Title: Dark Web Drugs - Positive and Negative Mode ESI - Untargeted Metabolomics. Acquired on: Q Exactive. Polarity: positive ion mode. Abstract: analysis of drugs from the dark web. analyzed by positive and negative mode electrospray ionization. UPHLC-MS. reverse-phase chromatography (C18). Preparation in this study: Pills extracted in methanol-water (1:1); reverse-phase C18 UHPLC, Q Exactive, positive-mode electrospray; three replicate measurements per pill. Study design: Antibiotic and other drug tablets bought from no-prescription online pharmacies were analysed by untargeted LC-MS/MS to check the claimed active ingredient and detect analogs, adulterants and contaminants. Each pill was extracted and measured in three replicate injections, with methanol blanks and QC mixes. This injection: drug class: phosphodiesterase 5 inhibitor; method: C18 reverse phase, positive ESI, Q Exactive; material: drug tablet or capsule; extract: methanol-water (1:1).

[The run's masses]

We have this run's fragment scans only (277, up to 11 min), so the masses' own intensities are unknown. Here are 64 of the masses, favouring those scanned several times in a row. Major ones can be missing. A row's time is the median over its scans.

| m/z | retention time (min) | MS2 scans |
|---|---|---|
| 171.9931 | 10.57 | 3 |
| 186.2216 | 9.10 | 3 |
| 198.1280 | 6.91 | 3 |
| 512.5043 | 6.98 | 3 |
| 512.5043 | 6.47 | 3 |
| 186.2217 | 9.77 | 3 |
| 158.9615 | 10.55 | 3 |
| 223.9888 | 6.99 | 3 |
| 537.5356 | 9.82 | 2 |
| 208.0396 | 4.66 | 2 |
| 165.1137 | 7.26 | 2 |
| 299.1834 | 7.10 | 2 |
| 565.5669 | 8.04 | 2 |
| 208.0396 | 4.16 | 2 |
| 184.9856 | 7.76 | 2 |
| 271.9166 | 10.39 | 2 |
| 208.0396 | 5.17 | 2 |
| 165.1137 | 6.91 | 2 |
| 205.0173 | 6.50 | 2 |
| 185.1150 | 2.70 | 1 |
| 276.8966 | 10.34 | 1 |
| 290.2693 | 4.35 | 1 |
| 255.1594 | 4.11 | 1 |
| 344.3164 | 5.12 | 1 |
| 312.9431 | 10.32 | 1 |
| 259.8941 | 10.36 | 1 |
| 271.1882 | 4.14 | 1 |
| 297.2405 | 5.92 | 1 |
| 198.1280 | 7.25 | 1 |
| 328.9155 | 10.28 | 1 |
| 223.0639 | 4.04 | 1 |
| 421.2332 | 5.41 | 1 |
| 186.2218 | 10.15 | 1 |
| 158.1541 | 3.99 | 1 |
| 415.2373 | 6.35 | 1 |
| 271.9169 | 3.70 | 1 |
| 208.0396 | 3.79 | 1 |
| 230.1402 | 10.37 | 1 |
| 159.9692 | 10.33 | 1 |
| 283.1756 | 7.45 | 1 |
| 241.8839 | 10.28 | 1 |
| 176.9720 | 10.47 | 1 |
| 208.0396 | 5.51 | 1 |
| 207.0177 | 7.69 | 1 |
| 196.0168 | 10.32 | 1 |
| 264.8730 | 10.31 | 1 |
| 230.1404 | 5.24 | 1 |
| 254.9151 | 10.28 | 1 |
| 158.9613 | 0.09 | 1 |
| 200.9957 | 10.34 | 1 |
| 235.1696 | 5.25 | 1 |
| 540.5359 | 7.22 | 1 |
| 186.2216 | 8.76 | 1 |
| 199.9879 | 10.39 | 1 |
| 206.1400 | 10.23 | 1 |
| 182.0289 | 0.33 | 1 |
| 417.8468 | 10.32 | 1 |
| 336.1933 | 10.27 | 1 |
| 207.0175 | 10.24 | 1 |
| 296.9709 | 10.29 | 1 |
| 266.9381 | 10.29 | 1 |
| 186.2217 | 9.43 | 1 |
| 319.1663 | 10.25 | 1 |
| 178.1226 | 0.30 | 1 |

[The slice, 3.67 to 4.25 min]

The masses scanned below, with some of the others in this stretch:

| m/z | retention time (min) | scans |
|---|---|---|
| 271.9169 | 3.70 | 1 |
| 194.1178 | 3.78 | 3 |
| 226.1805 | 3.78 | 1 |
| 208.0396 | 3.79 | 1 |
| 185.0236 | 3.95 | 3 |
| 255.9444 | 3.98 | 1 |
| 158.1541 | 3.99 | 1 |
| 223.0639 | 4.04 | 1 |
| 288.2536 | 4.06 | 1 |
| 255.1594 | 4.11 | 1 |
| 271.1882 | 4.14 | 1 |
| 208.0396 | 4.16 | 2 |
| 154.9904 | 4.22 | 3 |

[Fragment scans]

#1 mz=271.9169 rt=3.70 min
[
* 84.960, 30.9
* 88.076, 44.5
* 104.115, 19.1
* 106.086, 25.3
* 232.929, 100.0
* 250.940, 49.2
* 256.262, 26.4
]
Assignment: Likely inorganic or metal-containing ion.

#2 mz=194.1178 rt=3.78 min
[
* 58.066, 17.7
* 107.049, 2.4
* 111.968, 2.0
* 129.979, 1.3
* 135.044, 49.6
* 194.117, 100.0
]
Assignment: [M]+ of C11H16NO2; best candidate, uncertain: (4-carboxyphenyl)methyl-trimethylazanium, C[N+](C)(C)Cc1ccc(C(=O)O)cc1.
Candidates for C11H16NO2 [M]+, with the chance of each: (4-carboxyphenyl)methyl-trimethylazanium, C[N+](C)(C)Cc1ccc(C(=O)O)cc1, p=0.58; (3-carboxyphenyl)methyl-trimethylazanium, C[N+](C)(C)Cc1cccc(C(=O)O)c1, p=0.06; other, p=0.36
Assigned peaks: m/z 194.117 C11H16NO2+ precursor; m/z 135.044 C8H7O2+ (C3H9N lost); m/z 107.049 C7H7O+ (C4H9NO lost); m/z 58.066 C3H8N+ (C8H8O2 lost)

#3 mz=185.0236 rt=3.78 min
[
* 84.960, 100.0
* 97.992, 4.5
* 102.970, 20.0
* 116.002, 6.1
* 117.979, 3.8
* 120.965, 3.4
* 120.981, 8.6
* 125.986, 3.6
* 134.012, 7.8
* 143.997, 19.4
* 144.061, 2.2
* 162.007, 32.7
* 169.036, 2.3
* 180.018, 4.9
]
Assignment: Reads as calcium adduct ion (CaC5H9N2O3+).

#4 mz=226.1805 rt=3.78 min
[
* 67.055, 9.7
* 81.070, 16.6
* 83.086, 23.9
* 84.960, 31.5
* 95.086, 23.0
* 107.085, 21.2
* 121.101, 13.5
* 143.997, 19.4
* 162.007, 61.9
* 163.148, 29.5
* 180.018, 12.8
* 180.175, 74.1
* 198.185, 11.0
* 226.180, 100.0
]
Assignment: Tentative composition C13H24NO2+.
Assigned peaks: m/z 226.180 C13H24NO2+ precursor; m/z 198.185 C12H24NO+ (CO lost); m/z 180.175 C12H22N+ (CH2O2 lost); m/z 163.148 C12H19+ (CH5NO2 lost); m/z 121.101 C9H13+ (C4H11NO2 lost); m/z 107.085 C8H11+ (C5H13NO2 lost); m/z 95.086 C7H11+ (C6H13NO2 lost); m/z 83.086 C6H11+ (C7H13NO2 lost); m/z 81.070 C6H9+ (C7H15NO2 lost); m/z 67.055 C5H7+ (C8H17NO2 lost)

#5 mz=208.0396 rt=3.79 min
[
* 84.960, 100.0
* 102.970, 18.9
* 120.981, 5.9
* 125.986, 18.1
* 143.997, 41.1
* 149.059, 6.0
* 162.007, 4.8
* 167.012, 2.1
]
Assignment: Reads as calcium adduct ion (CaC7H10N3O2+).

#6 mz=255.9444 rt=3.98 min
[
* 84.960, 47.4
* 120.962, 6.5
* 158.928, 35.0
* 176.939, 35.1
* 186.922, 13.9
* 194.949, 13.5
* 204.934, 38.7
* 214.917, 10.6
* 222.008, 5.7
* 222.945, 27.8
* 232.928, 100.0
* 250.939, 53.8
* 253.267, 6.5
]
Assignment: Likely inorganic or metal-containing ion.

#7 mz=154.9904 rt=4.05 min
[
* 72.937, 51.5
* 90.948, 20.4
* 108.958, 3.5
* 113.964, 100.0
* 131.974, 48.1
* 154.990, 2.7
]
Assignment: Likely inorganic or metal-containing ion.

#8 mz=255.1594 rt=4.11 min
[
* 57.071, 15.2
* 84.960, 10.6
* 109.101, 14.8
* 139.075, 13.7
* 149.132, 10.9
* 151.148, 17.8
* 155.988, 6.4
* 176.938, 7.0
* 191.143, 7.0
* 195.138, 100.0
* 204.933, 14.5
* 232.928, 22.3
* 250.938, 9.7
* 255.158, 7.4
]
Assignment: Likely formula C14H22O4 ([M+H]+, ion C14H23O4+).
Assigned peaks: m/z 255.158 C14H23O4+ precursor; m/z 195.138 C12H19O2+ (C2H4O2 lost); m/z 191.143 C13H19O+ (CH2O2 + H2O lost); m/z 151.148 C11H19+ (C3H4O4 lost); m/z 149.132 C11H17+ (C3H6O4 lost); m/z 139.075 C8H11O2+ (C6H12O2 lost); m/z 109.101 C8H13+ (C6H10O4 lost); m/z 57.071 C4H9+ (C10H14O4 lost)

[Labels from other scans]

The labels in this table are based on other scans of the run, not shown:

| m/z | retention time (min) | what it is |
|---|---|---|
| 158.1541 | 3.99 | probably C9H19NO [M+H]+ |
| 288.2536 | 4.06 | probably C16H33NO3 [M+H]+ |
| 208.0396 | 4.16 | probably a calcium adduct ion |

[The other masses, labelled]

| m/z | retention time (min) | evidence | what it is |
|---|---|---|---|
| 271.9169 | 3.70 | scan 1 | probably an inorganic or metal-containing ion |
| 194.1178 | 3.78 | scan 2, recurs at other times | tentatively (4-carboxyphenyl)methyl-trimethylazanium, C11H16NO2 [M]+, usually a lab contaminant (perhaps background, or a peak's tail) |
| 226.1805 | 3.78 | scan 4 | tentatively C13H24NO2+ |
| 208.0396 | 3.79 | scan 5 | probably a calcium adduct ion |
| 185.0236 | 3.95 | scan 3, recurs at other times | probably a calcium adduct ion (perhaps background, or a peak's tail) |
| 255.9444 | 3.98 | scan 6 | probably an inorganic or metal-containing ion |
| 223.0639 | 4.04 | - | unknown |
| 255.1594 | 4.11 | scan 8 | probably C14H22O4 [M+H]+ |
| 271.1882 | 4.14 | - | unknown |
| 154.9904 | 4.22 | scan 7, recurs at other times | probably an inorganic or metal-containing ion (perhaps background, or a peak's tail) |